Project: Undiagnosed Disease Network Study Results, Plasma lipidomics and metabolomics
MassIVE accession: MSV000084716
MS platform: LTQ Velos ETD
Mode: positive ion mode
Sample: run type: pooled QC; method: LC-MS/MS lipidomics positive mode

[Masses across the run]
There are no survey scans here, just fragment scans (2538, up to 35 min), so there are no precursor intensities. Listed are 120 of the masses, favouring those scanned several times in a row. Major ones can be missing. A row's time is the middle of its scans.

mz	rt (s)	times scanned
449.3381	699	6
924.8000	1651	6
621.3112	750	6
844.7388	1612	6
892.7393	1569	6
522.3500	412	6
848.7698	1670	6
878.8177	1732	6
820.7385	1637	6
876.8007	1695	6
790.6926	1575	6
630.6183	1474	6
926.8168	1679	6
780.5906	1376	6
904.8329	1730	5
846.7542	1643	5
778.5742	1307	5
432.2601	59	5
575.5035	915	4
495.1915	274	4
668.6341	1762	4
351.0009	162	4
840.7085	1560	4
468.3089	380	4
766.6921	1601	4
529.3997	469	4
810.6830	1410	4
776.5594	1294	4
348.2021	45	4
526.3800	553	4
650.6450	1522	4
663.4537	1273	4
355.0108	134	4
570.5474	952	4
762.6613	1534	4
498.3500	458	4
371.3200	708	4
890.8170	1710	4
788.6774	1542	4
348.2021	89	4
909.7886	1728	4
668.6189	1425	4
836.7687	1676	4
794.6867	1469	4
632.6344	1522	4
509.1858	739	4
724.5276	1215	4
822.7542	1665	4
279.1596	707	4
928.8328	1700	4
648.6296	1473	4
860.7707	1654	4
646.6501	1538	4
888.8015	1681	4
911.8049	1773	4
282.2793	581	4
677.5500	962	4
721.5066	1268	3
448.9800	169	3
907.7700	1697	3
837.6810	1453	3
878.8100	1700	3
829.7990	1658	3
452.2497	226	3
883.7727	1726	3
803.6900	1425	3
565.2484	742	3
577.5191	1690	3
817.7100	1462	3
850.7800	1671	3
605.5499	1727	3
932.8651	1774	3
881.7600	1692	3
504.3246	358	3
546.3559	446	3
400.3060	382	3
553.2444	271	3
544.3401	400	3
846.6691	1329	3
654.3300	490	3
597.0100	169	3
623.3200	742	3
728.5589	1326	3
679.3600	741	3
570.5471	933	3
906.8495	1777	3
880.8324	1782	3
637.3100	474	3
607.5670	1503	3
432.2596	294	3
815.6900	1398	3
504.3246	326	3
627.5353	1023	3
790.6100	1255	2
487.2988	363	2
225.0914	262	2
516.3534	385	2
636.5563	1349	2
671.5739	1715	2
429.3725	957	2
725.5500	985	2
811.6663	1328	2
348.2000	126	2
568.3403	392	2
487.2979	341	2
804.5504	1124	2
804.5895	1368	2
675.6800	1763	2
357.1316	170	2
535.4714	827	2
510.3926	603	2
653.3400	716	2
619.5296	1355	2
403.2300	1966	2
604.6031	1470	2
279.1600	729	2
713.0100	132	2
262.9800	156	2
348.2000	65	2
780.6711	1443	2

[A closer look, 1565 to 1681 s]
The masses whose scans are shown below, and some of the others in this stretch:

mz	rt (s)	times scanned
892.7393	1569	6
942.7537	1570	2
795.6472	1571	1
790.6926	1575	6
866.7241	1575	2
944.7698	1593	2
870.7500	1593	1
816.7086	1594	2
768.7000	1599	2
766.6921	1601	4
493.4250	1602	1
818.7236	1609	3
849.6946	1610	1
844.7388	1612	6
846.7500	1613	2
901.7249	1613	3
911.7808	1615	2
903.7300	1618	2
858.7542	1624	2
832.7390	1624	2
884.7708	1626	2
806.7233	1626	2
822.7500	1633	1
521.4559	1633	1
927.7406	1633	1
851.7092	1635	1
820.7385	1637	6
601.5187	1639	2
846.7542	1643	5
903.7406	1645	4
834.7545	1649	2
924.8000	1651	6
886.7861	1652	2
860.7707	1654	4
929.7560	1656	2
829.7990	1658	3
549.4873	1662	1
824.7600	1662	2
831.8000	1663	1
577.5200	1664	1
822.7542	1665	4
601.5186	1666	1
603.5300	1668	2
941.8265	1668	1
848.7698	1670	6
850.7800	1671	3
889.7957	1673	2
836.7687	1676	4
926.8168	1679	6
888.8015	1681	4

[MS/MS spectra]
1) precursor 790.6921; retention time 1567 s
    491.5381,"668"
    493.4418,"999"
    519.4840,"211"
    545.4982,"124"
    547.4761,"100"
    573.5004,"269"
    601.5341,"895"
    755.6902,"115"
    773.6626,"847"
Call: Ion formula probably C49H92NO6+.

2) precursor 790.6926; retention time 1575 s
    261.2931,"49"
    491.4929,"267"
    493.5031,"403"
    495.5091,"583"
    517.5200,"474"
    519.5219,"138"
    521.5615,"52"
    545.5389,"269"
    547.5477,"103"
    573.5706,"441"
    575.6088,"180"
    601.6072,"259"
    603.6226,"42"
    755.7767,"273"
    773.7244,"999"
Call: Composition C49H92NO6+; not identified further. A better scan would help confirm this.

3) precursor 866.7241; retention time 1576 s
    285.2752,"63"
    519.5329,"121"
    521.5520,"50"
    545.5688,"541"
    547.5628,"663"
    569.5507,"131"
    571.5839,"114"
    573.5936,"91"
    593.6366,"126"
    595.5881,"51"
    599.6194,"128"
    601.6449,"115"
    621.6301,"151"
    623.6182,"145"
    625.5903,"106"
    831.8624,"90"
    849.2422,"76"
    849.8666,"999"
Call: Ion formula probably C55H96NO6+.

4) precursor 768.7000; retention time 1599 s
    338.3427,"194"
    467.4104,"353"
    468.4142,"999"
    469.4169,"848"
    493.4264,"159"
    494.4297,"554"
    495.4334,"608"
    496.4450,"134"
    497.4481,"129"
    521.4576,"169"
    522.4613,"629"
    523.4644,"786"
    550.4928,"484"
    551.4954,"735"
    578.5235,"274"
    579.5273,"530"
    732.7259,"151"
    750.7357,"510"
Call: Ion formula probably C47H92NO6+. The selected precursor is its M+2 isotope peak.

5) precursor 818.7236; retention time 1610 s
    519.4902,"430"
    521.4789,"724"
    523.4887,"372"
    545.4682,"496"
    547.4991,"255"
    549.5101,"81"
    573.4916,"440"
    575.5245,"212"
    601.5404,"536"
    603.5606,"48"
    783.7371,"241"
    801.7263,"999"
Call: Composition C51H96NO6+; not identified further.

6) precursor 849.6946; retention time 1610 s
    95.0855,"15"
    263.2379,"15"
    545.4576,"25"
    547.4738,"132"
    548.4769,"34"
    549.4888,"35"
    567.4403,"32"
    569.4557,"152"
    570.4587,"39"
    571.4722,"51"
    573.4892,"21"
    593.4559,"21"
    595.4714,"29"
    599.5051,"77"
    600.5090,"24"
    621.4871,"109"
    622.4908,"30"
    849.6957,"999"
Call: Ion formula probably C53H94NaO6+.
Fragment ions:
95.0855 C7H11+
263.2379 C18H31O+
547.4738 C35H63O4+
573.4892 C37H65O4+
593.4559 C37H62NaO4+
599.5051 C39H67O4+
621.4871 C39H66NaO4+
849.6957 precursor

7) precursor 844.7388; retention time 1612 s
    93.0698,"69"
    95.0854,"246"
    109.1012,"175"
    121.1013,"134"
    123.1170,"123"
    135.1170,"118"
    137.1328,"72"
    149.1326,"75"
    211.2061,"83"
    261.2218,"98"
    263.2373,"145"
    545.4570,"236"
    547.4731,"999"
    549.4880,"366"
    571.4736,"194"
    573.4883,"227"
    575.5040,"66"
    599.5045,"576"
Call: Level 3: TG 50:4 | C53H94O6 | [M+NH4]+.
Fragment ions:
93.0698 C7H9+
95.0854 C7H11+
109.1012 C8H13+
121.1013 C9H13+
123.1170 C9H15+
135.1170 C10H15+
137.1328 C10H17+
149.1326 C11H17+
211.2061 C14H27O+
261.2218 C18H29O+
263.2373 C18H31O+
545.4570 C35H61O4+
547.4731 C35H63O4+
549.4880 C35H65O4+
571.4736 C37H63O4+
573.4883 C37H65O4+
575.5040 C37H67O4+
599.5045 C39H67O4+

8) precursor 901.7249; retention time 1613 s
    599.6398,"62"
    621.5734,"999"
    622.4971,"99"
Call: Composition C57H98NaO6+; not identified further. A better scan would help confirm this.

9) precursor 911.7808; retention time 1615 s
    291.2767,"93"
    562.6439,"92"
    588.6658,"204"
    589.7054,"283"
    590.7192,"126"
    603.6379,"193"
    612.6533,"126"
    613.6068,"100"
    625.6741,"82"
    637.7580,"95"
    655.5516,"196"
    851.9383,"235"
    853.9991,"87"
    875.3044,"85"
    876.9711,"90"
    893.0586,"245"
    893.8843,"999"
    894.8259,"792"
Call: Ion formula probably C57H103N2O6+. Another ion of the same compound would help confirm this.

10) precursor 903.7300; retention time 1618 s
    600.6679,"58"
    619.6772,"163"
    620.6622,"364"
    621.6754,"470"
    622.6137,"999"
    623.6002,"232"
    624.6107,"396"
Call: Ion formula probably C57H98NaO6+. The selected precursor is its M+2 isotope peak.

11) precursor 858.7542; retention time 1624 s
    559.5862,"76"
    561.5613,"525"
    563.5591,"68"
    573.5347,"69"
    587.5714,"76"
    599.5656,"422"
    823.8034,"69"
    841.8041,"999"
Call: Ion formula probably C54H100NO6+. Some main peaks are unassigned, so the spectrum may be mixed.

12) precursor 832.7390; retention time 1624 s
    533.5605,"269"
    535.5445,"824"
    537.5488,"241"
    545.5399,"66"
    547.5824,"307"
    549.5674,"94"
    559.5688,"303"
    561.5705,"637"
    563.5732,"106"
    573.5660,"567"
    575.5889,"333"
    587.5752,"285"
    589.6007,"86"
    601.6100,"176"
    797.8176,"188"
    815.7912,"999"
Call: Composition C52H98NO6+; not identified further. A better scan would help confirm this.

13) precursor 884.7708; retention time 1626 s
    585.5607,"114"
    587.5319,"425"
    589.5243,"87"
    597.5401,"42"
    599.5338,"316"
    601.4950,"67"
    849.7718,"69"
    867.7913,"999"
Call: Ion formula probably C56H102NO6+. Some main peaks are unassigned, so the spectrum may be mixed.

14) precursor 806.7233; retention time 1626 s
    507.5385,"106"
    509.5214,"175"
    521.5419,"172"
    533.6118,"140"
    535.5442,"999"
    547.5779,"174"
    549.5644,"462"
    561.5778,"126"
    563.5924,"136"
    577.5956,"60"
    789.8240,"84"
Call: Composition C50H96NO6+; not identified further. A better scan would help confirm this.

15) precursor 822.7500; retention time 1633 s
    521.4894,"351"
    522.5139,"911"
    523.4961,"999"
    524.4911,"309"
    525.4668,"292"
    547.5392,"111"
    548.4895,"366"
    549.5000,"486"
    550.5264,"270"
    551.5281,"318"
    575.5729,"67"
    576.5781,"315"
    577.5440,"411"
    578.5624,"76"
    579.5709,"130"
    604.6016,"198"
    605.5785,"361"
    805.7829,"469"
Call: Ion formula probably C51H98NO6+. The selected precursor is its M+2 isotope peak.

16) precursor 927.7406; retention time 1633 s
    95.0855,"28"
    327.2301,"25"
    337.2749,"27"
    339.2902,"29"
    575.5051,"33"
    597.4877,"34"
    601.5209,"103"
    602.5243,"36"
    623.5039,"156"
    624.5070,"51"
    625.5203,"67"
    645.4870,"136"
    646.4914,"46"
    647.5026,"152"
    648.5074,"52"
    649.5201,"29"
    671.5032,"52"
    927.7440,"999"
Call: Ion formula probably C59H100NaO6+.
Fragment ions:
95.0855 C7H11+
327.2301 C20H32NaO2+
337.2749 C21H37O3+
339.2902 C21H39O3+
575.5051 C37H67O4+
601.5209 C39H69O4+
671.5032 C43H68NaO4+
927.7440 precursor

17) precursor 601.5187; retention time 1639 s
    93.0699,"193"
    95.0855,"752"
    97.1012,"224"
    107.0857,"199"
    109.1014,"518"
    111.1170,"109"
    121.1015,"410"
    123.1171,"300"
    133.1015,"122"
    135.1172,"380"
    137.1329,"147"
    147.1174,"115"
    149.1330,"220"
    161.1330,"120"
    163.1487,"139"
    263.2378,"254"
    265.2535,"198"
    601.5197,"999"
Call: Ion formula probably C39H69O4+. Estimated probability 0.85.
Fragment ions:
93.0699 C7H9+
95.0855 C7H11+
97.1012 C7H13+
107.0857 C8H11+
109.1014 C8H13+
111.1170 C8H15+
121.1015 C9H13+
123.1171 C9H15+
133.1015 C10H13+
135.1172 C10H15+
137.1329 C10H17+
147.1174 C11H15+
149.1330 C11H17+
161.1330 C12H17+
163.1487 C12H19+
263.2378 C18H31O+
265.2535 C18H33O+
601.5197 precursor

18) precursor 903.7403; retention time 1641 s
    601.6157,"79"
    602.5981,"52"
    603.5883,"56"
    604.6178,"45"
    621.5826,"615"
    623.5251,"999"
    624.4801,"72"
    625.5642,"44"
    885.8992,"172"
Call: C57H100NaO6+; most likely C57H100O6 as [M+Na]+. No structure assigned. Estimated probability 0.89. Likely class: Glycerolipids. A better scan would help confirm this.
Fragment ions:
603.5883 C44H75+

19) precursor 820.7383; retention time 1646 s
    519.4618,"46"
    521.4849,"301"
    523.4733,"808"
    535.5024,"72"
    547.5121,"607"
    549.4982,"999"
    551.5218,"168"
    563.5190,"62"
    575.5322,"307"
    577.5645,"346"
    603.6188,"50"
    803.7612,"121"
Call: Ion formula probably C51H98NO6+.

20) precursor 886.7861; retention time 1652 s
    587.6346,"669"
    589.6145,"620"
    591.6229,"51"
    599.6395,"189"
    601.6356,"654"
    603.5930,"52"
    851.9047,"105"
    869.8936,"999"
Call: Ion formula probably C56H104NO6+.

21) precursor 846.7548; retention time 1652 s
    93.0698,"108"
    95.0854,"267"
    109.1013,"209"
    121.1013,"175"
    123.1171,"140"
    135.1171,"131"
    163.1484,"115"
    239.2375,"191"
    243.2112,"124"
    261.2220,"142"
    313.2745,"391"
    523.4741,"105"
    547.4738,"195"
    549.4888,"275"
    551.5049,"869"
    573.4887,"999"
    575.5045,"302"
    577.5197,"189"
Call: Lipid: TG 50:3 (C53H96O6, [M+NH4]+).
Fragment ions:
93.0698 C7H9+
95.0854 C7H11+
109.1013 C8H13+
121.1013 C9H13+
123.1171 C9H15+
135.1171 C10H15+
163.1484 C12H19+
239.2375 C16H31O+
243.2112 C18H27+
261.2220 C18H29O+
313.2745 C19H37O3+
523.4741 C33H63O4+
547.4738 C35H63O4+
549.4888 C35H65O4+
551.5049 C35H67O4+
573.4887 C37H65O4+
575.5045 C37H67O4+
577.5197 C37H69O4+

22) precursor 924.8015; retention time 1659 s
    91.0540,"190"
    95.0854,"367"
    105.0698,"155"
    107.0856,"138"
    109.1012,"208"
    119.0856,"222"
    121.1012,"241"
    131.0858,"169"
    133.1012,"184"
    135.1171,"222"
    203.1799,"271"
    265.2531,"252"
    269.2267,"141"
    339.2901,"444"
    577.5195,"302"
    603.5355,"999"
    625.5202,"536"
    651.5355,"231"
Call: Lipid: TG 56:6 (C59H102O6, [M+NH4]+). Only the total of carbons and double bonds is known.
Fragment ions:
91.0540 C7H7+
95.0854 C7H11+
105.0698 C8H9+
107.0856 C8H11+
109.1012 C8H13+
119.0856 C9H11+
121.1012 C9H13+
131.0858 C10H11+
133.1012 C10H13+
135.1171 C10H15+
203.1799 C15H23+
265.2531 C18H33O+
269.2267 C20H29+
339.2901 C21H39O3+
577.5195 C37H69O4+
603.5355 C39H71O4+
625.5202 C41H69O4+
651.5355 C43H71O4+

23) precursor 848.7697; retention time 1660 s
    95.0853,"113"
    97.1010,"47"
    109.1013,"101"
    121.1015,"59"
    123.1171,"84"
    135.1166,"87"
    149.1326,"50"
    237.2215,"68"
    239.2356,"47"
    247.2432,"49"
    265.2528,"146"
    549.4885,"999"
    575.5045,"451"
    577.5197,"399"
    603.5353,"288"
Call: Level 3: TG 50:2 | C53H98O6 | [M+NH4]+.
Fragment ions:
95.0853 C7H11+
97.1010 C7H13+
109.1013 C8H13+
121.1015 C9H13+
123.1171 C9H15+
135.1166 C10H15+
149.1326 C11H17+
237.2215 C16H29O+
247.2432 C18H31+
265.2528 C18H33O+
549.4885 C35H65O4+
575.5045 C37H67O4+
577.5197 C37H69O4+
603.5353 C39H71O4+

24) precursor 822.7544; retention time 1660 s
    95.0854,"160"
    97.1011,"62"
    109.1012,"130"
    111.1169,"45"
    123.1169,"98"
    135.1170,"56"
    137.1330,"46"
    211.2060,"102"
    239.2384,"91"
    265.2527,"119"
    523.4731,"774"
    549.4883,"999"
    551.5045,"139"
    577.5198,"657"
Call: Level 3: TG 48:1 | C51H96O6 | [M+NH4]+.
Fragment ions:
95.0854 C7H11+
97.1011 C7H13+
109.1012 C8H13+
111.1169 C8H15+
123.1169 C9H15+
135.1170 C10H15+
137.1330 C10H17+
211.2060 C14H27O+
239.2384 C16H31O+
265.2527 C18H33O+
523.4731 C33H63O4+
549.4883 C35H65O4+
551.5045 C35H67O4+
577.5198 C37H69O4+

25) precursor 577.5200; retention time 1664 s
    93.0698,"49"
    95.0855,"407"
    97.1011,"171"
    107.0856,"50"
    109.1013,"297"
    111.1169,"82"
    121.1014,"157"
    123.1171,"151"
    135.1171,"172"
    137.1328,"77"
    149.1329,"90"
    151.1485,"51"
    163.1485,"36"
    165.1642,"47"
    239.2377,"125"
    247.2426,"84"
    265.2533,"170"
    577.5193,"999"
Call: Composition C37H69O4+; not identified further. Estimated probability 1.00. Likely class: Glycerolipids.
Fragment ions:
93.0698 C7H9+
95.0855 C7H11+
97.1011 C7H13+
107.0856 C8H11+
109.1013 C8H13+
111.1169 C8H15+
121.1014 C9H13+
123.1171 C9H15+
135.1171 C10H15+
137.1328 C10H17+
149.1329 C11H17+
151.1485 C11H19+
163.1485 C12H19+
165.1642 C12H21+
239.2377 C16H31O+
247.2426 C18H31+
265.2533 C18H33O+
577.5193 precursor

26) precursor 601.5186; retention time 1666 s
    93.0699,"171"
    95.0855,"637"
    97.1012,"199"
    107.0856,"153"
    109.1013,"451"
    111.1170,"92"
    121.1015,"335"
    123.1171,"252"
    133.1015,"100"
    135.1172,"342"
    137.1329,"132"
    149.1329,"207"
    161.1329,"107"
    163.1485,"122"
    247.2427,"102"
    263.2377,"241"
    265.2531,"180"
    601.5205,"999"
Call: Ion formula probably C39H69O4+. Estimated probability 0.85.
Fragment ions:
93.0699 C7H9+
95.0855 C7H11+
97.1012 C7H13+
107.0856 C8H11+
109.1013 C8H13+
111.1170 C8H15+
121.1015 C9H13+
123.1171 C9H15+
133.1015 C10H13+
135.1172 C10H15+
137.1329 C10H17+
149.1329 C11H17+
161.1329 C12H17+
163.1485 C12H19+
247.2427 C18H31+
263.2377 C18H31O+
265.2531 C18H33O+
601.5205 precursor

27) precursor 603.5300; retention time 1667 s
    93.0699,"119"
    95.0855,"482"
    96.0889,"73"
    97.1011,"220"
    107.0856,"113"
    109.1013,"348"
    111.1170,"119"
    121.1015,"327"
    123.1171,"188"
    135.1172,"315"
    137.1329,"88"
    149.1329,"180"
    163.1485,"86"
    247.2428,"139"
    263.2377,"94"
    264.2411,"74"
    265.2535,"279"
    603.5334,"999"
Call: Tentative formulas, best first: C34H71N2O6+, score 0.66. Under C34H71N2O6+: assigned product ions: 265.2535 C18H33O+, 263.2377 C18H31O+, 247.2428 C18H31+, 163.1485 C12H19+, 149.1329 C11H17+, 137.1329 C10H17+, 135.1172 C10H15+, 123.1171 C9H15+, 121.1015 C9H13+, 111.1170 C8H15+, 109.1013 C8H13+, 107.0856 C8H11+, 97.1011 C7H13+, 95.0855 C7H11+, 93.0699 C7H9+.

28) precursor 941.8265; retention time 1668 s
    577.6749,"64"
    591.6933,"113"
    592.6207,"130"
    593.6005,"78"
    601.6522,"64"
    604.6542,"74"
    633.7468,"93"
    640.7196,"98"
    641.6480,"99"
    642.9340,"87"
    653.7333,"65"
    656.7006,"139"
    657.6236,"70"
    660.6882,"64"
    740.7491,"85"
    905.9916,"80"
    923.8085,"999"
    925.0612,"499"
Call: Ion formula probably C59H109N2O6+. Another ion of the same compound would help confirm this.

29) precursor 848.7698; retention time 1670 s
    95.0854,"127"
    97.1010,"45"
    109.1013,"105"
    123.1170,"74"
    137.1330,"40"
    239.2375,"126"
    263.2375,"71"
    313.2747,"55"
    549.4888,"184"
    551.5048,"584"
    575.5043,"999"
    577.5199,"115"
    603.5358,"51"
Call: Level 3: TG 50:2 | C53H98O6 | [M+NH4]+.
Fragment ions:
95.0854 C7H11+
97.1010 C7H13+
109.1013 C8H13+
123.1170 C9H15+
137.1330 C10H17+
239.2375 C16H31O+
263.2375 C18H31O+
313.2747 C19H37O3+
549.4888 C35H65O4+
551.5048 C35H67O4+
575.5043 C37H67O4+
577.5199 C37H69O4+
603.5358 C39H71O4+

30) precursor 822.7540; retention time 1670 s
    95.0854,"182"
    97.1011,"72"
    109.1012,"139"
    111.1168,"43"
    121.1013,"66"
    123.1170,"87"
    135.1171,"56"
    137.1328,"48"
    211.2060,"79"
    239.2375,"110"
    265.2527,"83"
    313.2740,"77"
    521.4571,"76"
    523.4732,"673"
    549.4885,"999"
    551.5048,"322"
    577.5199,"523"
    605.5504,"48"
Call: Lipid: TG 48:1 (C51H96O6, [M+NH4]+).
Fragment ions:
95.0854 C7H11+
97.1011 C7H13+
109.1012 C8H13+
111.1168 C8H15+
121.1013 C9H13+
123.1170 C9H15+
135.1171 C10H15+
137.1328 C10H17+
211.2060 C14H27O+
239.2375 C16H31O+
265.2527 C18H33O+
313.2740 C19H37O3+
521.4571 C33H61O4+
523.4732 C33H63O4+
549.4885 C35H65O4+
551.5048 C35H67O4+
577.5199 C37H69O4+
605.5504 C39H73O4+

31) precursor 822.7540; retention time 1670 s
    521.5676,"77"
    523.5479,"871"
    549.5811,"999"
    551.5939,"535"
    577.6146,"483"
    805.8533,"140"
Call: Composition C51H100NO6+; not identified further. A better scan would help confirm this.

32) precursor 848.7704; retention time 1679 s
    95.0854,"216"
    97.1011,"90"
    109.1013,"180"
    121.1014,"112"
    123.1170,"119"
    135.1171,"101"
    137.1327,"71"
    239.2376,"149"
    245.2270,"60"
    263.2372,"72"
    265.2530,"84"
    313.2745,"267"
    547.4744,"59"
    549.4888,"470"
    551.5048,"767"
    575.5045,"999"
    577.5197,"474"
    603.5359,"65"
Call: [M+NH4]+ of TG 50:2, C53H98O6 (rule-based lipid annotation). Sum composition; the individual chains are not resolved.
Fragment ions:
95.0854 C7H11+
97.1011 C7H13+
109.1013 C8H13+
121.1014 C9H13+
123.1170 C9H15+
135.1171 C10H15+
137.1327 C10H17+
239.2376 C16H31O+
245.2270 C18H29+
263.2372 C18H31O+
265.2530 C18H33O+
313.2745 C19H37O3+
547.4744 C35H63O4+
549.4888 C35H65O4+
551.5048 C35H67O4+
575.5045 C37H67O4+
577.5197 C37H69O4+
603.5359 C39H71O4+

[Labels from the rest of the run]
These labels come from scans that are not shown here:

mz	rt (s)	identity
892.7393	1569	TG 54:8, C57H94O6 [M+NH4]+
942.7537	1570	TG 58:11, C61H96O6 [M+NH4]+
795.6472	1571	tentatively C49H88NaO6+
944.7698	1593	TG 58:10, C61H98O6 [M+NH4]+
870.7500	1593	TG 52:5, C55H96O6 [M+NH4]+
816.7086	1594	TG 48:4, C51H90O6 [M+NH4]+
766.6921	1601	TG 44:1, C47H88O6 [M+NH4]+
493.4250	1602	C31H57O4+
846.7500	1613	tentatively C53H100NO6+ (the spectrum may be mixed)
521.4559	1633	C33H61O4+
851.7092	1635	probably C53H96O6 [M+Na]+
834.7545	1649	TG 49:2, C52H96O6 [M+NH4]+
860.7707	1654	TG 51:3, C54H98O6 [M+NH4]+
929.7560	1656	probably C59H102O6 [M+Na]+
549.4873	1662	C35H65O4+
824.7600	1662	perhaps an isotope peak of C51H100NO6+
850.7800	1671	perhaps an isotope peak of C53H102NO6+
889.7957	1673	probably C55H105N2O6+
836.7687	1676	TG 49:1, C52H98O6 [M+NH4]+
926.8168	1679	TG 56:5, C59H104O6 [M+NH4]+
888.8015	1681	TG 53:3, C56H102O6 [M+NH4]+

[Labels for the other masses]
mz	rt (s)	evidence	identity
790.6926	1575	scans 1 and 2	tentatively C49H92NO6+
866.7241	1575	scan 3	tentatively C55H96NO6+
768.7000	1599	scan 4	perhaps an isotope peak of C47H92NO6+
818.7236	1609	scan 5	probably C51H96NO6+
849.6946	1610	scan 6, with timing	probably [M+Na]+ of the molecule that gives 844.7388 (TG 50:4)
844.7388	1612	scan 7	TG 50:4, C53H94O6 [M+NH4]+
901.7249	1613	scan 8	probably C57H98NaO6+
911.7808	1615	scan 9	tentatively C57H103N2O6+
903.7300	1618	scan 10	perhaps an isotope peak of C57H98NaO6+
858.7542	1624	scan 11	tentatively C54H100NO6+ (the spectrum may be mixed)
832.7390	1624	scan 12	probably C52H98NO6+
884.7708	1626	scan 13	tentatively C56H102NO6+ (the spectrum may be mixed)
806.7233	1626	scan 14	probably C50H96NO6+
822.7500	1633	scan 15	perhaps an isotope peak of C51H98NO6+
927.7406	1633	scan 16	tentatively C59H100NaO6+
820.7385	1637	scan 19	tentatively C51H98NO6+
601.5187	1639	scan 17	tentatively C39H69O4+
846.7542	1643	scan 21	TG 50:3, C53H96O6 [M+NH4]+
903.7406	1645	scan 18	probably C57H100O6 [M+Na]+
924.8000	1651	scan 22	TG 56:6, C59H102O6 [M+NH4]+
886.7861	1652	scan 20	tentatively C56H104NO6+
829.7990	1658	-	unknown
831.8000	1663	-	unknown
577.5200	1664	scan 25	C37H69O4+
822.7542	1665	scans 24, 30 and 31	TG 48:1, C51H96O6 [M+NH4]+
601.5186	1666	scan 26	tentatively C39H69O4+
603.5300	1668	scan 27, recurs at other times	unknown (perhaps background, or a peak's tail)
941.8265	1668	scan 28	tentatively C59H109N2O6+
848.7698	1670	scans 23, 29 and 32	TG 50:2, C53H98O6 [M+NH4]+

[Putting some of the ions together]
- At 1612 s, 2 masses probably come from one molecule, TG 50:4 (C53H94O6): 844.7388 [M+NH4]+ and 849.6946 [M+Na]+.